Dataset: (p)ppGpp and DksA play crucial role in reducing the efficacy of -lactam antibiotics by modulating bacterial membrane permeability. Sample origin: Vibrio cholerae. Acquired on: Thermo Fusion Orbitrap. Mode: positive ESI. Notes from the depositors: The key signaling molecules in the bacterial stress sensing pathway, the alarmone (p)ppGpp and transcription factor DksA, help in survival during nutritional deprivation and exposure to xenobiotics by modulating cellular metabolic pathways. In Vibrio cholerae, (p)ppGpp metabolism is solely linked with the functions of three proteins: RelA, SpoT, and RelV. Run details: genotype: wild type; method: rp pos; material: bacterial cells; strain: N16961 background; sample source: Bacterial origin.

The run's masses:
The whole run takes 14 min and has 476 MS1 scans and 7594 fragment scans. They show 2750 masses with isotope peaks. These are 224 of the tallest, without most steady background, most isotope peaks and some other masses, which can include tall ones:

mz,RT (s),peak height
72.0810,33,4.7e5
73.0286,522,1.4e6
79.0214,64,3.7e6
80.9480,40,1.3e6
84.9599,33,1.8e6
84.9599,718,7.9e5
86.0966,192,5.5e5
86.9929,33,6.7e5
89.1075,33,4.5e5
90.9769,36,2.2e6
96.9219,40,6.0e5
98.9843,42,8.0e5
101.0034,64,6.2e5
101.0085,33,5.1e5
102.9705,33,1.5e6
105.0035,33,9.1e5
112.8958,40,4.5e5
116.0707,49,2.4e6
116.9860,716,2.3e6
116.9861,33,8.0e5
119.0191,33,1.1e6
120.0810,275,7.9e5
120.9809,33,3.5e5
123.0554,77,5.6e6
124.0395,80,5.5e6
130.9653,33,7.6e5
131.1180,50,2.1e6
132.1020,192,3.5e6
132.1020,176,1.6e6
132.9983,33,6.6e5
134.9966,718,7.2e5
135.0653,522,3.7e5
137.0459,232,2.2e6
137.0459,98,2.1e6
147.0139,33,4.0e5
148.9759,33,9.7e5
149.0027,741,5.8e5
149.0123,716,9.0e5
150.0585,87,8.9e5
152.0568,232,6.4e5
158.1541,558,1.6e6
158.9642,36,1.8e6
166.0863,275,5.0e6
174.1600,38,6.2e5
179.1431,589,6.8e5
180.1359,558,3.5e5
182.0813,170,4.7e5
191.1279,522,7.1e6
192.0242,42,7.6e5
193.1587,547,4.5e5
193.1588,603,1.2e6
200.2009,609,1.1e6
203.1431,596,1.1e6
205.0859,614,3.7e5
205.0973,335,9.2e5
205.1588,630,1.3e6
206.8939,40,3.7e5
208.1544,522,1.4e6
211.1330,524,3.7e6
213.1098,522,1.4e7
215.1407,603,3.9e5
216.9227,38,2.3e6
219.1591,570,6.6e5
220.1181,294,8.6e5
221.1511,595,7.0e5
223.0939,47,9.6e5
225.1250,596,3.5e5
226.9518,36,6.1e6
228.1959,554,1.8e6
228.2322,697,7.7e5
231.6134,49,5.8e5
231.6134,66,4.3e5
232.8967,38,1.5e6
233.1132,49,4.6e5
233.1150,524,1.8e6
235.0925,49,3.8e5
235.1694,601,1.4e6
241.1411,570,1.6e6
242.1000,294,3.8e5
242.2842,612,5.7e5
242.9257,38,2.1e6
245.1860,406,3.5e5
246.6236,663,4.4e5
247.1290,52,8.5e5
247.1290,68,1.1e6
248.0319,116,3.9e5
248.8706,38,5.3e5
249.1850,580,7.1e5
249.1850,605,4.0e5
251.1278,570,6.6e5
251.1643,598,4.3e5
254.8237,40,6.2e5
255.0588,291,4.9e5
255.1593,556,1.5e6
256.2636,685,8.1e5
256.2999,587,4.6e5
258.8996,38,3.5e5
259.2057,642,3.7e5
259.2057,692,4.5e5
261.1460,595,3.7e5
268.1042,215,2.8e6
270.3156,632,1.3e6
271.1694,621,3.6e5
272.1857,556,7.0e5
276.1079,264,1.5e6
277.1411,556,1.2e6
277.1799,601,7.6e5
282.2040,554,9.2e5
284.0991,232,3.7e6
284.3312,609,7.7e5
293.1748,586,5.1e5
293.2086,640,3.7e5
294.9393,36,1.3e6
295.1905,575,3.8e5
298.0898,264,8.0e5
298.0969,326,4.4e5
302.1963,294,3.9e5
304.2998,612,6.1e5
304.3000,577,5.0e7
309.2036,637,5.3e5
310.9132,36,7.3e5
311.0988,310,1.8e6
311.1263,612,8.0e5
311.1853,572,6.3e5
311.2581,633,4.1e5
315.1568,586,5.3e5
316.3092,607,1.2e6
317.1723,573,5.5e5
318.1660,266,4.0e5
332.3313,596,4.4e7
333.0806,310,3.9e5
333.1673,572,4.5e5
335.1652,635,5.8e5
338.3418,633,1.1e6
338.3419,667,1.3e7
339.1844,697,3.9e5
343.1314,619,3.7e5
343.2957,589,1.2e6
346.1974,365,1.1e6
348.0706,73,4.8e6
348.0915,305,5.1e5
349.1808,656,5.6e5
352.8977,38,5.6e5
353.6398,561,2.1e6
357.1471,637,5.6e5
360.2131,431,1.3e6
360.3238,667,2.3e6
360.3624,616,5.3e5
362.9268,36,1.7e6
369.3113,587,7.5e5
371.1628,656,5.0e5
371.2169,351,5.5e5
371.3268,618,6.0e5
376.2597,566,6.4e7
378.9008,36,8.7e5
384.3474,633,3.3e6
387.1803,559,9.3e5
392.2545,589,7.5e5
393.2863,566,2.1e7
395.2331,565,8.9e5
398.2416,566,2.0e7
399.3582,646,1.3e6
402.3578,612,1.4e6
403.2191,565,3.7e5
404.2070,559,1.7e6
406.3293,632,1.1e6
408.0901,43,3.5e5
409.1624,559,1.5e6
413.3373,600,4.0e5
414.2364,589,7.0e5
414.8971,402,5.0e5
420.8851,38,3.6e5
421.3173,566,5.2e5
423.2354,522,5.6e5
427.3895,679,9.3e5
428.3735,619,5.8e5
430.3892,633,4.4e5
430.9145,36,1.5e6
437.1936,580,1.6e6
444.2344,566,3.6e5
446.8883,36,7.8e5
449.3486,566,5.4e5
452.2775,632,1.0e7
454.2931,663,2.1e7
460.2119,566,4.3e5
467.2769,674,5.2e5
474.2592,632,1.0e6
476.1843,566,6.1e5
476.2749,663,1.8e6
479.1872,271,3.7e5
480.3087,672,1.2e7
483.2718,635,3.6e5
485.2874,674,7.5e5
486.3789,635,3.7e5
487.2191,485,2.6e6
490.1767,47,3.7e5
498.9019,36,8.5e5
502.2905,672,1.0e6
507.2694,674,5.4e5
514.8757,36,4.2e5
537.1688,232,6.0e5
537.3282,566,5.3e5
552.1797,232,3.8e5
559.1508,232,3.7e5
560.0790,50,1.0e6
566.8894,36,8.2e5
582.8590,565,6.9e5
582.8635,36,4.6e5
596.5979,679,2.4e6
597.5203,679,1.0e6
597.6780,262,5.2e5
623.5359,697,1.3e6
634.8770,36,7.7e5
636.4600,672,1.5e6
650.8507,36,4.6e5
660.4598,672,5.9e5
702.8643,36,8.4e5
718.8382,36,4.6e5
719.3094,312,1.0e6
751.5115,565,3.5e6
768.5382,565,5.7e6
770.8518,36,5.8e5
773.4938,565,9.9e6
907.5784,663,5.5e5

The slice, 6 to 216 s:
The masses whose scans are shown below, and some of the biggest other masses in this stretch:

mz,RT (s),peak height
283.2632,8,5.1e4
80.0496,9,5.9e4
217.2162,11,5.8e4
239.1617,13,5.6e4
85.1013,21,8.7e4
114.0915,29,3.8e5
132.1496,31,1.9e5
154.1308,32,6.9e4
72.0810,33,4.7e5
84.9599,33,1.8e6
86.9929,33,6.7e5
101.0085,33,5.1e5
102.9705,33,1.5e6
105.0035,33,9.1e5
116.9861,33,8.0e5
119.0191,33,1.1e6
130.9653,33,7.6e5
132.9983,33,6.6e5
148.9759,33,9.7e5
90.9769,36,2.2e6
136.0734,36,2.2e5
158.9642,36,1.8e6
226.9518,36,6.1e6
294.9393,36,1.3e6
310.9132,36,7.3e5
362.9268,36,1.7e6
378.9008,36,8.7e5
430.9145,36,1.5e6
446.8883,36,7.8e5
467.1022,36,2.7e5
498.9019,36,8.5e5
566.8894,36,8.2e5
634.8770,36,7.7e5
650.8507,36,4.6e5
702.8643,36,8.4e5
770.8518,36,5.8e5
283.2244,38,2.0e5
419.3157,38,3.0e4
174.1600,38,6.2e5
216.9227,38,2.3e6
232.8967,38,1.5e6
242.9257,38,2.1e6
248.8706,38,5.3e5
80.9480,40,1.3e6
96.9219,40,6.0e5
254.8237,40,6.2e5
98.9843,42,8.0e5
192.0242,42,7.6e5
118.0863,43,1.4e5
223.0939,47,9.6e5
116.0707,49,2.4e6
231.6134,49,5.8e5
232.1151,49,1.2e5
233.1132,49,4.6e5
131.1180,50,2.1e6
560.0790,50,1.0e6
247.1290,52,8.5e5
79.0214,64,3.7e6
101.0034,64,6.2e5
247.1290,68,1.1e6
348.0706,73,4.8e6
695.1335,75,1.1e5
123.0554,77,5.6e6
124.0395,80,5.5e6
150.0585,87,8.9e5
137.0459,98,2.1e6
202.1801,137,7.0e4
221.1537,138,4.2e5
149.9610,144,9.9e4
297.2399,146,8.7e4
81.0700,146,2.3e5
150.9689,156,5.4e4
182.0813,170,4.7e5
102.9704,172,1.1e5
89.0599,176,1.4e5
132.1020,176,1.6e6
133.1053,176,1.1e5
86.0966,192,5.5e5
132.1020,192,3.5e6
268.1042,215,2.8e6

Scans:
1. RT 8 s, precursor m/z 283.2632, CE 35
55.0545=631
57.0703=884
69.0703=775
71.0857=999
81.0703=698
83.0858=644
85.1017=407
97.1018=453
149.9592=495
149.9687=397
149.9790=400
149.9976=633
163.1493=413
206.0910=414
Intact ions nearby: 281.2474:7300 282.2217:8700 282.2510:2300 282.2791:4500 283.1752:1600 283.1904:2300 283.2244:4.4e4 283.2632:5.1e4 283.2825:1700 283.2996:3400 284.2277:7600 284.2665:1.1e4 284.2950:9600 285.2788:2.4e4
Composition C18H35O2+; not identified further. Estimated probability 0.98.
Assigned peaks:
55.0545 C4H7+
57.0703 C4H9+
69.0703 C5H9+
71.0857 C5H11+
81.0703 C6H9+
83.0858 C6H11+
85.1017 C6H13+ (C12H22O2 lost)
97.1018 C7H13+ (C11H22O2 lost)

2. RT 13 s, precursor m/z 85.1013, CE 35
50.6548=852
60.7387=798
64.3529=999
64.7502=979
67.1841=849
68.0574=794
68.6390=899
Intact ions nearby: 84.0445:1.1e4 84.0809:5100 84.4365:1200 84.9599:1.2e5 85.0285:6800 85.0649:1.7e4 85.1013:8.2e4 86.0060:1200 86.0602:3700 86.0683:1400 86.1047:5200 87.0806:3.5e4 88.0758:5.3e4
Best ion formula, uncertain: C6H13+. This scan alone may not settle the call. Some main peaks are unassigned, so the spectrum may be mixed. The spectrum may be mixed.

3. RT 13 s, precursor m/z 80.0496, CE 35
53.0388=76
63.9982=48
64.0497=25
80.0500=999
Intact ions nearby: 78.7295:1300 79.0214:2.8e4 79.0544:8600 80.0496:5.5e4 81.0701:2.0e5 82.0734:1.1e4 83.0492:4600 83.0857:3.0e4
Best ion formula, uncertain: C5H6N+. Estimated probability 0.84.
Assigned peaks:
53.0388 C4H5+ (HCN lost)
80.0500 precursor

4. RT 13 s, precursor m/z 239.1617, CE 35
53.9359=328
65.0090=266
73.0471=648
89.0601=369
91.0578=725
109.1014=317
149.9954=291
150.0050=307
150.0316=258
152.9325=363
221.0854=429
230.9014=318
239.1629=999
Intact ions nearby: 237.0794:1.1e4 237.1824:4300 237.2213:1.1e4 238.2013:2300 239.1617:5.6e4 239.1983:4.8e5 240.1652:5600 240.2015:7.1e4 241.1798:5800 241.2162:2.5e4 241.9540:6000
Reads as siloxane background ion. This scan alone may not settle the call. Estimated probability 0.93. The spectrum may be mixed.

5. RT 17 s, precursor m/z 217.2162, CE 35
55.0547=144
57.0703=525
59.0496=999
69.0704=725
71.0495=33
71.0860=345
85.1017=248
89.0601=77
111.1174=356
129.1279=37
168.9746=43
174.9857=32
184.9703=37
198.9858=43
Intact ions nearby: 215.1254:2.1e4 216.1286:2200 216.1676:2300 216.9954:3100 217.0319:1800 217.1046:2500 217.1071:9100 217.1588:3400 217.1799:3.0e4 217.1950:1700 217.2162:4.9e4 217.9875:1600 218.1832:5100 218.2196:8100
C13H29O2+; most likely C13H28O2 as [M+H]+. No structure assigned. Estimated probability 0.99.
Assigned peaks:
55.0547 C4H7+
57.0703 C4H9+ (C9H20O2 lost)
59.0496 C3H7O+ (C10H22O lost)
69.0704 C5H9+
71.0860 C5H11+ (C8H18O2 lost)
85.1017 C6H13+ (C7H16O2 lost)
111.1174 C8H15+

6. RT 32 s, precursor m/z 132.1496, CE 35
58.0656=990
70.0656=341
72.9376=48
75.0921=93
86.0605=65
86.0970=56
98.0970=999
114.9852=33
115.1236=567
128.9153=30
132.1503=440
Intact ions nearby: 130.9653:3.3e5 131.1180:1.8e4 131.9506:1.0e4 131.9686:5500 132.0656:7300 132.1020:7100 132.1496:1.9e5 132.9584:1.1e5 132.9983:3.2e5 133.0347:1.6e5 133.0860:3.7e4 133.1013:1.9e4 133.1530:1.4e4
Neutral formula C6H17N3 ([M+H]+); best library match Bis(3-aminopropyl)amine, SMILES NCCCNCCCN.
Assigned peaks:
58.0656 C3H8N+ (C3H10N2 lost)
70.0656 C4H8N+
75.0921 C3H11N2+ (C3H7N lost)
115.1236 C6H15N2+ (NH3 lost)
132.1503 precursor

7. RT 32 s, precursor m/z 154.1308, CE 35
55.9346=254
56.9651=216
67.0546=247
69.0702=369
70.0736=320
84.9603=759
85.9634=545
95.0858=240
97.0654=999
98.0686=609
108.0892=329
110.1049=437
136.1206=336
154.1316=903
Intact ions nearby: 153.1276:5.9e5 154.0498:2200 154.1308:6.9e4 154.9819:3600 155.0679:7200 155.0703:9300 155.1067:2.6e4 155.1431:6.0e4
Composition C10H17O+; not identified further. The selected precursor is its M+1 isotope peak.

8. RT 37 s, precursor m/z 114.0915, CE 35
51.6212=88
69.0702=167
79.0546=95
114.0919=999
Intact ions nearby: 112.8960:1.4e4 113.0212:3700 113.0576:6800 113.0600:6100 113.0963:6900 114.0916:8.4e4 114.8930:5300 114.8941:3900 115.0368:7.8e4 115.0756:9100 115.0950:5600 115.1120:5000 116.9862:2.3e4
Composition C6H12NO+; not identified further. Estimated probability 1.00.
Assigned peaks:
69.0702 C5H9+ (CH3NO lost)
79.0546 C6H7+ (H2O + NH3 lost)
114.0919 precursor

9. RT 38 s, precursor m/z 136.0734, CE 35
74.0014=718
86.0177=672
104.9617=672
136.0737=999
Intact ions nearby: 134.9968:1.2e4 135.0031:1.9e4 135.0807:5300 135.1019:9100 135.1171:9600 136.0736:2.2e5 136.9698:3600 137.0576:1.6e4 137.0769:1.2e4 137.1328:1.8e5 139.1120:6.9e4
Composition C6H11NNaO+; not identified further. Another ion of the same compound would help confirm this.

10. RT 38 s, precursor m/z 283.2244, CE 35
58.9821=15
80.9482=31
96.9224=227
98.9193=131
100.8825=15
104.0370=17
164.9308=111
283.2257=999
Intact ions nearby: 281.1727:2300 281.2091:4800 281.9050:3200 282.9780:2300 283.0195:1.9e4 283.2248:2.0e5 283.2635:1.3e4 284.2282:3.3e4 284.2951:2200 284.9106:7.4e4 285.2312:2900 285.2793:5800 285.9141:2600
Composition C15H32NaO3+; not identified further. Another ion of the same compound would help confirm this.

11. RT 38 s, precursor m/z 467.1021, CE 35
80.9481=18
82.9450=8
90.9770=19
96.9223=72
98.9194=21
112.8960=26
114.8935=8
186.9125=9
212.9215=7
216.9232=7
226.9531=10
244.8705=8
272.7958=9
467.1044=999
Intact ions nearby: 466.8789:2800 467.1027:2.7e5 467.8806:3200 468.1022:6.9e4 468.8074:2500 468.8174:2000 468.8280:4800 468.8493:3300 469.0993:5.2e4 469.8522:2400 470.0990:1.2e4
Reads as inorganic or metal-containing ion. Estimated probability 0.80.

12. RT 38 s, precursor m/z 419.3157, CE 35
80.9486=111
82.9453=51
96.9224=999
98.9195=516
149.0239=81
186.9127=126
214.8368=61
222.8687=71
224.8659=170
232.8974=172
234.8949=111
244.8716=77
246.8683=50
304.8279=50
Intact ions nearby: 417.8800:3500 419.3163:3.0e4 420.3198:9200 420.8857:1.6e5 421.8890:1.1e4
C26H43O4+; most likely C26H42O4 as [M+H]+. No structure assigned. Some main peaks are unassigned, so the spectrum may be mixed.

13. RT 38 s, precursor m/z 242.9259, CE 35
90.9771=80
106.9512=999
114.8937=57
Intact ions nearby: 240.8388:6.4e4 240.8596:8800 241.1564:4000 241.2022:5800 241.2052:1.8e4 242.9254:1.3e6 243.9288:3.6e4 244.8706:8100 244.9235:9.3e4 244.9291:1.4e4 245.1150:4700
Reads as inorganic or metal-containing ion. Estimated probability 0.80.

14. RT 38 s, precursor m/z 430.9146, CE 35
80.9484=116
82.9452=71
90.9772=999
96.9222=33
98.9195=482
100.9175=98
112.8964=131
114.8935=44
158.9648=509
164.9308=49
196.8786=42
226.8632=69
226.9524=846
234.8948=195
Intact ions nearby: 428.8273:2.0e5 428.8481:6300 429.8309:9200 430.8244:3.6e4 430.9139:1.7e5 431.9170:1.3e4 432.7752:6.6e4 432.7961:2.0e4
Reads as salt cluster ion. Estimated probability 0.84.

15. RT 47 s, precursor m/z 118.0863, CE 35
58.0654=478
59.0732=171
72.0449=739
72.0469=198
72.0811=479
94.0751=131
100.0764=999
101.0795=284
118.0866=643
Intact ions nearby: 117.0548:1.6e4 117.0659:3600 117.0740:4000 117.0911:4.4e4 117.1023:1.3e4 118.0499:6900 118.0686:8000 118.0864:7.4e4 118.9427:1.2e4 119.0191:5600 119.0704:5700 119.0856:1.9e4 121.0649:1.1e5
Composition C5H12NO2+; not identified further. Estimated probability 1.00.
Assigned peaks:
58.0654 C3H8N+ (C2H4O2 lost)
72.0449 C3H6NO+ (C2H6O lost)
72.0811 C4H10N+ (CH2O2 lost)
100.0764 C5H10NO+ (H2O lost)
118.0866 precursor

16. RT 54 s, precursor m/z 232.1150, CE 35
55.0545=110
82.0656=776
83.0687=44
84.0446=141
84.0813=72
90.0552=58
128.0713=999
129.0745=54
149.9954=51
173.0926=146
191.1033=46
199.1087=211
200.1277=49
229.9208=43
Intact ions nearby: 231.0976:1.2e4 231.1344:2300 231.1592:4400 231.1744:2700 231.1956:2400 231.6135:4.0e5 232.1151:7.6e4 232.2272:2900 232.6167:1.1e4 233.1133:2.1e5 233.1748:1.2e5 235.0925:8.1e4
Small ions: 90.0552 C3H8NO2+, 82.0656 C5H8N+, 55.0545 C4H7+. The spectrum may be mixed.

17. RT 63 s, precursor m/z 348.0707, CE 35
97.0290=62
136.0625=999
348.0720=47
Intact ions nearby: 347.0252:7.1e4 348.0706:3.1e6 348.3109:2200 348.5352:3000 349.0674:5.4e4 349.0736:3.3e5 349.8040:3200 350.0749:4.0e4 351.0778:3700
[M+H]+ of C10H14N5O7P; a weak lead is adenosine 5'-monophosphate, Nc1ncnc2c1ncn2C1OC(COP(=O)(O)O)C(O)C1O or something close to it. This scan alone may not settle the call. Estimated probability 0.61.
Ranked candidates:
adenosine 5'-monophosphate, Nc1ncnc2c1ncn2C1OC(COP(=O)(O)O)C(O)C1O as [M+H]+: 37%
2'-Adenylic acid, Nc1ncnc2c1ncn2C1OC(CO)C(O)C1OP(=O)(O)O as [M+H]+: 11%
3'-AMP, Nc1ncnc2c1ncn2C1OC(CO)C(OP(=O)(O)O)C1O as [M+H]+: 5%
Alpha-adenosine monophosphate, Nc1ncnc2ncn(C3OC(COP(=O)(O)O)C(O)C3O)c12 as [M+H]+: 3%
Nc1ncnc2c1ncn2C1OC(CO)C(O[P+](O)(O)O)C1O as [M]+: 3%
none of these: 41%
Assigned peaks:
97.0290 C5H5O2+
136.0625 C5H6N5+
348.0720 precursor

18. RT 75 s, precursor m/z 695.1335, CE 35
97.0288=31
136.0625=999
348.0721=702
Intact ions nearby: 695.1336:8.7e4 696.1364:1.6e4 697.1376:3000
Comes out with scan 17, and the two masses fit one molecule, C10H14N5O7P, as [M+H]+ there and [2M+H]+ here. The ion is then C20H29N10O14P2+.
Assigned peaks:
136.0625 C5H6N5+

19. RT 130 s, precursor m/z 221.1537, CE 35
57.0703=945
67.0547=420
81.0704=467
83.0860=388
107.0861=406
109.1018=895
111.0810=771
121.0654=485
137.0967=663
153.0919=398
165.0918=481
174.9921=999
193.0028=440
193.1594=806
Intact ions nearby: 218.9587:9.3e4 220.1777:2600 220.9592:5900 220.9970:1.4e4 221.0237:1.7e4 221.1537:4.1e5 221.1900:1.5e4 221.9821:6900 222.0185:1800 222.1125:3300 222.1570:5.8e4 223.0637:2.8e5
Composition C14H21O2+; not identified further. Estimated probability 1.00.
Assigned peaks:
57.0703 C4H9+ (C10H12O2 lost)
67.0547 C5H7+ (C9H14O2 lost)
81.0704 C6H9+ (C8H12O2 lost)
83.0860 C6H11+ (C8H10O2 lost)
107.0861 C8H11+ (C6H10O2 lost)
109.1018 C8H13+ (C6H8O2 lost)
111.0810 C7H11O+ (C7H10O lost)
121.0654 C8H9O+ (C6H12O lost)
137.0967 C9H13O+ (C5H8O lost)
153.0919 C9H13O2+ (C5H8 lost)
165.0918 C10H13O2+ (C4H8 lost)
193.1594 C13H21O+ (CO lost)

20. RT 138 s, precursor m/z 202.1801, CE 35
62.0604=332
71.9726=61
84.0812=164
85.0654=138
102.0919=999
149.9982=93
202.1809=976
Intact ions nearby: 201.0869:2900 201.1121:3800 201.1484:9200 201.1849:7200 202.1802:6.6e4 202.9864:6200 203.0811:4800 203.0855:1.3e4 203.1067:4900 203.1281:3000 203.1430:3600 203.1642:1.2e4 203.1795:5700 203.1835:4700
[M+H]+ of C11H23NO2; best candidate, uncertain: 4-Hydroxy-1-(2-hydroxyethyl)-2,2,6,6-tetramethylpiperidine, CC1(C)CC(O)CC(C)(C)N1CCO. Estimated probability 0.70.
Ranked candidates for C11H23NO2 [M+H]+:
4-Hydroxy-1-(2-hydroxyethyl)-2,2,6,6-tetramethylpiperidine, CC1(C)CC(O)CC(C)(C)N1CCO: 70%
1-(2-hydroxyethyl)-2,2,5,5-tetramethylpiperidin-4-ol, CC1(C)CN(CCO)C(C)(C)CC1O: 6%
1-(2-hydroxyethyl)-2,2,5,6-tetramethylpiperidin-4-ol, CC1C(O)CC(C)(C)N(CCO)C1C: 5%
none of these: 19%
Assigned peaks:
62.0604 C2H8NO+ (C9H16O lost)
84.0812 C5H10N+ (C6H14O2 lost)
85.0654 C5H9O+ (C6H15NO lost)
102.0919 C5H12NO+ (C6H12O lost)
202.1809 precursor

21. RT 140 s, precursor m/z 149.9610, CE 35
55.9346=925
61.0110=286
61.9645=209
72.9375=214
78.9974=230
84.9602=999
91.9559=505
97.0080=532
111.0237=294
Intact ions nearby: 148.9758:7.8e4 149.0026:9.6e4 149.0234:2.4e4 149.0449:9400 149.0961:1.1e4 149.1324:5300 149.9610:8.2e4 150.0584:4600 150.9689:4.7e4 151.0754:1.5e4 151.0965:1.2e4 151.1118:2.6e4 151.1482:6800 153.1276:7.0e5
Reads as inorganic or metal-containing ion. Estimated probability 0.80.

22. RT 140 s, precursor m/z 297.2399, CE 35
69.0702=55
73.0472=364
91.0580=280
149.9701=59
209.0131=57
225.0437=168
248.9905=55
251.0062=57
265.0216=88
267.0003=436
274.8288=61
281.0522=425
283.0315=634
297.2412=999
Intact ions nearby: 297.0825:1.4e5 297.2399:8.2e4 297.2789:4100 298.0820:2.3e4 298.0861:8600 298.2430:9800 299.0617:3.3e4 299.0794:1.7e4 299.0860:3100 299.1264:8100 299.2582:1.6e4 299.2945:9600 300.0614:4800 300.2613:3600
Composition C16H34NaO3+; not identified further. Another ion of the same compound would help confirm this. Some main peaks are unassigned, so the spectrum may be mixed. The spectrum may be mixed.

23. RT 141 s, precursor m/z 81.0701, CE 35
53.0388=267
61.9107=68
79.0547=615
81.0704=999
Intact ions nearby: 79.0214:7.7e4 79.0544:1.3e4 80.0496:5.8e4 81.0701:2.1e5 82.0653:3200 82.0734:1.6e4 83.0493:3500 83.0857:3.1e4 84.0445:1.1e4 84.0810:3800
Best ion formula, uncertain: C6H9+.

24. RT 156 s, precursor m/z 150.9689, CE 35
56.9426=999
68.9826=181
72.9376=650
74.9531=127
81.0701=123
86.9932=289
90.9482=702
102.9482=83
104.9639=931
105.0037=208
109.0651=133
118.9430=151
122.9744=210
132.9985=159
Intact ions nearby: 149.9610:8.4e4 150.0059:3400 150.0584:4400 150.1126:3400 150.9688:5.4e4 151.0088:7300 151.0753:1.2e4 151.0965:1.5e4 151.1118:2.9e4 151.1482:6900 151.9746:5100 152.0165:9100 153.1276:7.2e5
Probably not a sample metabolite as such: iron adduct ion, FeC2H7O4+. Estimated probability 0.97. The spectrum may be mixed.

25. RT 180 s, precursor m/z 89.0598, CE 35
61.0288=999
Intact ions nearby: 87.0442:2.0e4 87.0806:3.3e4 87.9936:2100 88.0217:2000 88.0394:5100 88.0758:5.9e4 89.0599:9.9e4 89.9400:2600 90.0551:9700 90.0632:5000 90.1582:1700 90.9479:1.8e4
[M+H]+ of C4H8O2; a weak lead is Ethyl acetate, CCOC(C)=O or something close to it. Estimated probability 0.51.
Ranked candidates for C4H8O2 [M+H]+:
Ethyl acetate, CCOC(C)=O: 48%
none of these: 52%
Assigned peaks:
61.0288 C2H5O2+ (C2H4 lost)

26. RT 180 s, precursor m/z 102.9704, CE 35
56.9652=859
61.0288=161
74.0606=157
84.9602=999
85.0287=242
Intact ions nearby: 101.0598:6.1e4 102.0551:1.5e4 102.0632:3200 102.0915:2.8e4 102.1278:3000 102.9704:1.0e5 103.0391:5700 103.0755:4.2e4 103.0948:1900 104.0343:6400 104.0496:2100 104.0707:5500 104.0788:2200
Reads as inorganic or metal-containing ion. This scan alone may not settle the call. Estimated probability 0.78.

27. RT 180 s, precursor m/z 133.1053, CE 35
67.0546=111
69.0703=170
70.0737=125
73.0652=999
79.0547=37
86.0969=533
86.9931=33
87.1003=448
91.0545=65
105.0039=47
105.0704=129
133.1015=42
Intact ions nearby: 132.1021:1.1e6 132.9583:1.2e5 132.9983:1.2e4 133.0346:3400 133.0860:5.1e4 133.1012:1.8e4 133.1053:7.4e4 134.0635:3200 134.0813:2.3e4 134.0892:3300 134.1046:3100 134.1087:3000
C6H14NO2+; most likely C6H13NO2 as [M+H]+. No structure assigned. The selected precursor is its M+1 isotope peak. Estimated probability 0.71. The spectrum may be mixed.

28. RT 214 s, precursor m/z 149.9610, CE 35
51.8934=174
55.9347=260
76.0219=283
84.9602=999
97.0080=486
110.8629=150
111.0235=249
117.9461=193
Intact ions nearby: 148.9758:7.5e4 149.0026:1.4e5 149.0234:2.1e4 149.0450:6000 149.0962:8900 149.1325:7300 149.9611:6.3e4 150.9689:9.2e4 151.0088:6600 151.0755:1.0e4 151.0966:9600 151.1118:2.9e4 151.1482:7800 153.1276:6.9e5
Reads as inorganic or metal-containing ion. This scan alone may not settle the call. Estimated probability 0.78.

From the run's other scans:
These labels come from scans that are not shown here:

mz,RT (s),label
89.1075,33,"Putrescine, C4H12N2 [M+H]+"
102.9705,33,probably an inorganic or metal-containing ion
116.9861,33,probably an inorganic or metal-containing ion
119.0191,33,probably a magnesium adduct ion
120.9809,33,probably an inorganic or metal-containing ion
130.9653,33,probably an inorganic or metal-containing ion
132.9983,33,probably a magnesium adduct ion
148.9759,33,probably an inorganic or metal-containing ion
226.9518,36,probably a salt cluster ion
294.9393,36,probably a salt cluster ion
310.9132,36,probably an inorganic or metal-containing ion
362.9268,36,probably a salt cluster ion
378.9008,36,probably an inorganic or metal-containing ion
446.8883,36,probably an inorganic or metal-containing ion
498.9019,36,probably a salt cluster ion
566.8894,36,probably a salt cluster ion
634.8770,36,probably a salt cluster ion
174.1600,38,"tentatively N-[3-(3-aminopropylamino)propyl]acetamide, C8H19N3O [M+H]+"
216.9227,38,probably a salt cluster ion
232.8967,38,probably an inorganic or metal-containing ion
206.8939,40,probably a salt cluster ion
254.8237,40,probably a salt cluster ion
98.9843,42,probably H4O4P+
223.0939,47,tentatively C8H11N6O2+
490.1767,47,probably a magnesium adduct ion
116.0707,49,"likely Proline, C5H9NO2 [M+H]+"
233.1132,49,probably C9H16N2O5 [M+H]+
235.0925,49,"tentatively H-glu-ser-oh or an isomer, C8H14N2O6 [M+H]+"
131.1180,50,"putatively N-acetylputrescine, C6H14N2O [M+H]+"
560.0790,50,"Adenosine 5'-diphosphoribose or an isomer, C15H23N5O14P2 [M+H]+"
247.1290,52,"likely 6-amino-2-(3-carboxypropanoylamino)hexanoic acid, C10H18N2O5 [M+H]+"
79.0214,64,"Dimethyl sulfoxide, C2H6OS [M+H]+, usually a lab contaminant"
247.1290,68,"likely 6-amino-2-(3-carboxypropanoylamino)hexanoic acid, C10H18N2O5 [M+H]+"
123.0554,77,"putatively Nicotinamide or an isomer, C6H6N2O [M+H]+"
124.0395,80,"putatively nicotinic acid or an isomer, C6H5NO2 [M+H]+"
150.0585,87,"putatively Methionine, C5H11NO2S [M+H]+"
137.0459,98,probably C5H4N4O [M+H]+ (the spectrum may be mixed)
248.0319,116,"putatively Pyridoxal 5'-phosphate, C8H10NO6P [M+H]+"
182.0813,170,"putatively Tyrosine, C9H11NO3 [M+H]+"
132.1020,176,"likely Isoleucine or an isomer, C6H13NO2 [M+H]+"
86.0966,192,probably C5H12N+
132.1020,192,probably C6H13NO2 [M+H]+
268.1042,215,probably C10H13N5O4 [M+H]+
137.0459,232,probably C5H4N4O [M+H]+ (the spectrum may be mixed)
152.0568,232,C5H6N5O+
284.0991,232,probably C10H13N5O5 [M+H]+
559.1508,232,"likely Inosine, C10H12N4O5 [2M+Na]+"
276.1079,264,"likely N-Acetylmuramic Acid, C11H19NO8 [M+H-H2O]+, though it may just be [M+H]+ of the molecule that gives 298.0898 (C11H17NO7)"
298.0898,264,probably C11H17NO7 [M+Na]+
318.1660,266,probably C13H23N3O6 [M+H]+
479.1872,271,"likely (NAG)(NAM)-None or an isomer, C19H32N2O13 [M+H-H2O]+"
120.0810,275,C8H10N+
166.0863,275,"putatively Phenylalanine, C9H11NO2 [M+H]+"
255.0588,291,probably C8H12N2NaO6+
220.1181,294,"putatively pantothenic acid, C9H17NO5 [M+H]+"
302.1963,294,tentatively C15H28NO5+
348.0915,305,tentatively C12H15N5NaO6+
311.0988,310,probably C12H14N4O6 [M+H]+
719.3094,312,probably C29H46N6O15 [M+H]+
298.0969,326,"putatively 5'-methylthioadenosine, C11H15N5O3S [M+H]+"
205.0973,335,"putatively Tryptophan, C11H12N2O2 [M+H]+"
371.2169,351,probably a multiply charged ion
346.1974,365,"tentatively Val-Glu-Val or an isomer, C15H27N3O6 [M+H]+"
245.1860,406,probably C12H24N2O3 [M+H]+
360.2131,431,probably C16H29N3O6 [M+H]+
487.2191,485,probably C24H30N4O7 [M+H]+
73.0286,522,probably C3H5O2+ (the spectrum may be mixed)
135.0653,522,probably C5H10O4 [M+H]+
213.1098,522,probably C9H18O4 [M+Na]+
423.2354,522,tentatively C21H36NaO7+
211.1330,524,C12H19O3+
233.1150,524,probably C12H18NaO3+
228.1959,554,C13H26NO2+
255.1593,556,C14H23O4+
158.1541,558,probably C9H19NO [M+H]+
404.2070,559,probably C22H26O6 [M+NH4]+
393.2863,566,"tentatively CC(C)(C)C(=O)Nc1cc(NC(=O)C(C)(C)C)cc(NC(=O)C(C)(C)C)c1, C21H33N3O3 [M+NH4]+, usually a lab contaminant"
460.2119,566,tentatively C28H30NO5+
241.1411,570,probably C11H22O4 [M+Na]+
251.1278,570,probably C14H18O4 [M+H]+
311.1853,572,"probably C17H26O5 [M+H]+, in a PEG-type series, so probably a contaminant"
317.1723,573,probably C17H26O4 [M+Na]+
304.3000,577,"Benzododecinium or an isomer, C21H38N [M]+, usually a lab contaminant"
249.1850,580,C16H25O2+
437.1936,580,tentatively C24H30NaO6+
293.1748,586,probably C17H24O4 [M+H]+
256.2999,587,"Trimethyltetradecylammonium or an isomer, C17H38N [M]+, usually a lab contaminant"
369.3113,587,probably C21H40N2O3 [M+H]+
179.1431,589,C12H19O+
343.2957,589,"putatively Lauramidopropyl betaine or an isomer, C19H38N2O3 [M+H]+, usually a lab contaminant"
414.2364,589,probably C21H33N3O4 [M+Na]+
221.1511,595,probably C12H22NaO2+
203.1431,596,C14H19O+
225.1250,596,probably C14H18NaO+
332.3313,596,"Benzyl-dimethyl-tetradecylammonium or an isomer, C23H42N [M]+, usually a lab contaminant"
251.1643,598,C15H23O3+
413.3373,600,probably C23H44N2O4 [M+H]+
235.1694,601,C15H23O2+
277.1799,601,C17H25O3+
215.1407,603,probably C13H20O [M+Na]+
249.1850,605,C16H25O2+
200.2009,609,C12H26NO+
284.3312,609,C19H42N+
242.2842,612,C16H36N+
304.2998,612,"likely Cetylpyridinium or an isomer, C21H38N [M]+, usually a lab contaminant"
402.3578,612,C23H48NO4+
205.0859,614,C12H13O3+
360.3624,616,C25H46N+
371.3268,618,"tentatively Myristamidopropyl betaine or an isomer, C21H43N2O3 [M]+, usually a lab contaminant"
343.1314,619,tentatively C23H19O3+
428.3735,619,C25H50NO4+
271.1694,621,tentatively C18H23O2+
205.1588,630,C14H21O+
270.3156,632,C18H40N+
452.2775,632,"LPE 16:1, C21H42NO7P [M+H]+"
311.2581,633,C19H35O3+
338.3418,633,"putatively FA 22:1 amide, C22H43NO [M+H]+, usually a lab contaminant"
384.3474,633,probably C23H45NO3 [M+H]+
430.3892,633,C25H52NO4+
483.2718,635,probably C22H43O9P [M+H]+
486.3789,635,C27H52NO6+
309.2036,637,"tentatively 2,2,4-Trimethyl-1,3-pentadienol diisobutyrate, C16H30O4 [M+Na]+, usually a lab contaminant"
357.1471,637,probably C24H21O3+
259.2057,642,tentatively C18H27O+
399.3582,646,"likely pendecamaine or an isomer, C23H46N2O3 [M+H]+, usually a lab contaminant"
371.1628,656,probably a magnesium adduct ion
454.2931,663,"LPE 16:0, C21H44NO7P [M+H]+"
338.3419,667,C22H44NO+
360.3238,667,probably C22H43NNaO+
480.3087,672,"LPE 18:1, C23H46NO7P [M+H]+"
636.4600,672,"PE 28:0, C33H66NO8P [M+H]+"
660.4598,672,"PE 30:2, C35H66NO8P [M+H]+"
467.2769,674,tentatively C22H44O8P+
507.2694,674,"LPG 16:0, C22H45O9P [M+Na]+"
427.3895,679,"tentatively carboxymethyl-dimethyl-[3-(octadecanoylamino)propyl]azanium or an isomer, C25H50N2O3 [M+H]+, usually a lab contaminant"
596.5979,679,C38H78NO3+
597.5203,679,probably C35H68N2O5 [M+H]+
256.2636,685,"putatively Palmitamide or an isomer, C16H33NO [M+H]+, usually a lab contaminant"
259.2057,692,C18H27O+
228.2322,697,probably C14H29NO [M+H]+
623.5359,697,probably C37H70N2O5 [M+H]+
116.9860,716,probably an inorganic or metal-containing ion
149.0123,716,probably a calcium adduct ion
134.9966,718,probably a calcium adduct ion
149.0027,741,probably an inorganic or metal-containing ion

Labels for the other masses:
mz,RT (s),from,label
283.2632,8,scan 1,C18H35O2+
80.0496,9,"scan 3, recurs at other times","tentatively C5H6N+ (perhaps background, or a peak's tail)"
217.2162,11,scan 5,probably C13H28O2 [M+H]+
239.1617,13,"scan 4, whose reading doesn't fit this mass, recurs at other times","not assigned (perhaps background, or a peak's tail)"
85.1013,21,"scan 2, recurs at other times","tentatively C6H13+ (the spectrum may be mixed) (perhaps background, or a peak's tail)"
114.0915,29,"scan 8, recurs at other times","C6H12NO+ (perhaps background, or a peak's tail)"
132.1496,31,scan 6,"putatively Bis(3-aminopropyl)amine, C6H17N3 [M+H]+, usually a lab contaminant"
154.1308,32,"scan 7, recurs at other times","perhaps an isotope peak of C10H17O+ (perhaps background, or a peak's tail)"
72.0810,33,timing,probably [M+H-NH3]+ of the molecule that gives 89.1075 (Putrescine)
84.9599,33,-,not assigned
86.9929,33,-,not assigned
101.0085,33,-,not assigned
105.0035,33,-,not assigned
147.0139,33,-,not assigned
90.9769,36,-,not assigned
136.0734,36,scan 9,probably C6H11NNaO+
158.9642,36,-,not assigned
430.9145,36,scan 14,probably a salt cluster ion
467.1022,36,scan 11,probably an inorganic or metal-containing ion
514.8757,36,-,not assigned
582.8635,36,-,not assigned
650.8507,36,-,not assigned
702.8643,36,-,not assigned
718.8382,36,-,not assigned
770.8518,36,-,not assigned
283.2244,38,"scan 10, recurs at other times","probably C15H32NaO3+ (perhaps background, or a peak's tail)"
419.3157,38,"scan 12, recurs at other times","probably C26H42O4 [M+H]+ (the spectrum may be mixed) (perhaps background, or a peak's tail)"
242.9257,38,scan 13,probably an inorganic or metal-containing ion
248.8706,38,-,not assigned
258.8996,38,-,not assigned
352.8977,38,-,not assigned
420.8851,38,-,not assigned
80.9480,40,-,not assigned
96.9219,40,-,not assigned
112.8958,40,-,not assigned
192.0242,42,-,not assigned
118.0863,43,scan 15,C5H12NO2+
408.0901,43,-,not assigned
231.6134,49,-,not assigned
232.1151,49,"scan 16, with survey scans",probably an isotope peak of 231.6134
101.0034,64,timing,"probably [M+Na]+ of the molecule that gives 79.0214 (Dimethyl sulfoxide), usually a lab contaminant"
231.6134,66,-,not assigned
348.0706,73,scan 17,"tentatively adenosine 5'-monophosphate or an isomer, C10H14N5O7P [M+H]+"
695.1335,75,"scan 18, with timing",probably [2M+H]+ of the molecule that gives 348.0706 (tentatively adenosine 5'-monophosphate or an isomer)
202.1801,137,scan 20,"tentatively 4-Hydroxy-1-(2-hydroxyethyl)-2,2,6,6-tetramethylpiperidine, C11H23NO2 [M+H]+, usually a lab contaminant"
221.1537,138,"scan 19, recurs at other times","C14H21O2+ (perhaps background, or a peak's tail)"
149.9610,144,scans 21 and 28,probably an inorganic or metal-containing ion
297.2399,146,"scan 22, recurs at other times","probably C16H34NaO3+ (the spectrum may be mixed) (perhaps background, or a peak's tail)"
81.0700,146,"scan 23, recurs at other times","tentatively C6H9+ (perhaps background, or a peak's tail)"
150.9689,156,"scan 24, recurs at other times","probably an iron adduct ion (perhaps background, or a peak's tail)"
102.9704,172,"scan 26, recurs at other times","probably an inorganic or metal-containing ion (perhaps background, or a peak's tail)"
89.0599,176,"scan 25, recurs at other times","tentatively Ethyl acetate or an isomer, C4H8O2 [M+H]+, usually a lab contaminant (perhaps background, or a peak's tail)"
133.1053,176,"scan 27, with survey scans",probably an isotope peak of 132.1020
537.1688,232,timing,probably [2M+H]+ of the molecule that gives 559.1508 (likely Inosine)
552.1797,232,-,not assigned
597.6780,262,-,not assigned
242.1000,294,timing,probably [M+Na]+ of the molecule that gives 220.1181 (putatively pantothenic acid)
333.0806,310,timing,probably [M+Na]+ of the molecule that gives 311.0988 (C12H14N4O6)
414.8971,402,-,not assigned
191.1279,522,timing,probably [M+H]+ of the molecule that gives 213.1098 (C9H18O4)
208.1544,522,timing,probably [M+NH4]+ of the molecule that gives 213.1098 (C9H18O4)
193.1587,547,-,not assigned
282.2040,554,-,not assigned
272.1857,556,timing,probably [M+NH4]+ of the molecule that gives 255.1593 (C14H22O4)
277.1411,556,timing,probably [M+Na]+ of the molecule that gives 255.1593 (C14H22O4)
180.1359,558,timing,probably [M+Na]+ of the molecule that gives 158.1541 (C9H19NO)
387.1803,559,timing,probably [M+H]+ of the molecule that gives 404.2070 (C22H26O6)
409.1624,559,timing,probably [M+Na]+ of the molecule that gives 404.2070 (C22H26O6)
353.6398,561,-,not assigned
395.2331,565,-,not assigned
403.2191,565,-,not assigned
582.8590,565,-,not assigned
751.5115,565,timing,"probably [2M+H]+ of the molecule that gives 393.2863 (C21H33N3O3), usually a lab contaminant"
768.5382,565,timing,"probably [2M+NH4]+ of the molecule that gives 393.2863 (C21H33N3O3), usually a lab contaminant"
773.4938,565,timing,"probably [2M+Na]+ of the molecule that gives 393.2863 (C21H33N3O3), usually a lab contaminant"
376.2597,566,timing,"probably [M+H]+ of the molecule that gives 393.2863 (C21H33N3O3), usually a lab contaminant"
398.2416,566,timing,"probably [M+Na]+ of the molecule that gives 393.2863 (C21H33N3O3), usually a lab contaminant"
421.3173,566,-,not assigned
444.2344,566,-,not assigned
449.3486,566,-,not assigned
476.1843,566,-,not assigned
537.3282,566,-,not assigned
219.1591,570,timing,probably [M+H]+ of the molecule that gives 241.1411 (C11H22O4)
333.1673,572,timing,"probably [M+Na]+ of the molecule that gives 311.1853 (C17H26O5), in a PEG-type series, so probably a contaminant"
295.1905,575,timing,probably [M+H]+ of the molecule that gives 317.1723 (C17H26O4)
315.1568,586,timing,probably [M+Na]+ of the molecule that gives 293.1748 (C17H24O4)
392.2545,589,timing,probably [M+H]+ of the molecule that gives 414.2364 (C21H33N3O4)
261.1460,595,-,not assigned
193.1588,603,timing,probably [M+H]+ of the molecule that gives 215.1407 (C13H20O)
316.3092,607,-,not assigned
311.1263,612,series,"probably a PEG-type polymer or detergent, one of a series with steps of C2H4O"
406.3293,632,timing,probably [M+Na]+ of the molecule that gives 384.3474 (C23H45NO3)
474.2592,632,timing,probably [M+Na]+ of the molecule that gives 452.2775 (LPE 16:1)
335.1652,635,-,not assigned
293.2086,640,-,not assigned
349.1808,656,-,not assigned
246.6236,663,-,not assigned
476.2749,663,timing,probably [M+Na]+ of the molecule that gives 454.2931 (LPE 16:0)
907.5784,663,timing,probably [2M+H]+ of the molecule that gives 454.2931 (LPE 16:0)
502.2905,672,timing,probably [M+Na]+ of the molecule that gives 480.3087 (LPE 18:1)
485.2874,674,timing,probably [M+H]+ of the molecule that gives 507.2694 (LPG 16:0)
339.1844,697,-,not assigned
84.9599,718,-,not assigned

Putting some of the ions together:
- At 33 s, 2 masses probably come from one molecule, Putrescine (C4H12N2): 89.1075 [M+H]+ and 72.0810 [M+H-NH3]+.
- At 64 s, 2 masses probably come from one molecule, Dimethyl sulfoxide (C2H6OS), usually a lab contaminant: 79.0214 [M+H]+ and 101.0034 [M+Na]+.
- At 73 s, 2 masses probably come from one molecule, tentatively adenosine 5'-monophosphate or an isomer (C10H14N5O7P): 348.0706 [M+H]+ and 695.1335 [2M+H]+.
- At 232 s, 2 masses probably come from one molecule, likely Inosine (C10H12N4O5): 559.1508 [2M+Na]+ and 537.1688 [2M+H]+.
- At 294 s, 2 masses probably come from one molecule, putatively pantothenic acid (C9H17NO5): 220.1181 [M+H]+ and 242.1000 [M+Na]+.
- At 310 s, 2 masses probably come from one molecule, C12H14N4O6: 311.0988 [M+H]+ and 333.0806 [M+Na]+.
- At 522 s, 3 masses probably come from one molecule, C9H18O4: 213.1098 [M+Na]+, 191.1279 [M+H]+ and 208.1544 [M+NH4]+.
- At 556 s, 3 masses probably come from one molecule, C14H22O4: 255.1593 [M+H]+, 277.1411 [M+Na]+ and 272.1857 [M+NH4]+.
- At 558 s, 2 masses probably come from one molecule, C9H19NO: 158.1541 [M+H]+ and 180.1359 [M+Na]+.
- At 559 s, 3 masses probably come from one molecule, C22H26O6: 404.2070 [M+NH4]+, 387.1803 [M+H]+ and 409.1624 [M+Na]+.
- At 566 s, 6 masses probably come from one molecule, tentatively CC(C)(C)C(=O)Nc1cc(NC(=O)C(C)(C)C)cc(NC(=O)C(C)(C)C)c1 (C21H33N3O3), usually a lab contaminant: 393.2863 [M+NH4]+, 376.2597 [M+H]+, 398.2416 [M+Na]+, 751.5115 [2M+H]+, 773.4938 [2M+Na]+ and 768.5382 [2M+NH4]+.
- At 570 s, 2 masses probably come from one molecule, C11H22O4: 241.1411 [M+Na]+ and 219.1591 [M+H]+.
- At 572 s, 2 masses probably come from one molecule, C17H26O5, in a PEG-type series, so probably a contaminant: 311.1853 [M+H]+ and 333.1673 [M+Na]+.
- At 573 s, 2 masses probably come from one molecule, C17H26O4: 317.1723 [M+Na]+ and 295.1905 [M+H]+.
- At 586 s, 2 masses probably come from one molecule, C17H24O4: 293.1748 [M+H]+ and 315.1568 [M+Na]+.
- At 589 s, 2 masses probably come from one molecule, C21H33N3O4: 414.2364 [M+Na]+ and 392.2545 [M+H]+.
- At 603 s, 2 masses probably come from one molecule, C13H20O: 215.1407 [M+Na]+ and 193.1588 [M+H]+.
- At 632 s, 2 masses probably come from one molecule, LPE 16:1 (C21H42NO7P): 452.2775 [M+H]+ and 474.2592 [M+Na]+.
- At 633 s, 2 masses probably come from one molecule, C23H45NO3: 384.3474 [M+H]+ and 406.3293 [M+Na]+.
- At 663 s, 3 masses probably come from one molecule, LPE 16:0 (C21H44NO7P): 454.2931 [M+H]+, 476.2749 [M+Na]+ and 907.5784 [2M+H]+.
- At 672 s, 2 masses probably come from one molecule, LPE 18:1 (C23H46NO7P): 480.3087 [M+H]+ and 502.2905 [M+Na]+.
- At 674 s, 2 masses probably come from one molecule, LPG 16:0 (C22H45O9P): 507.2694 [M+Na]+ and 485.2874 [M+H]+.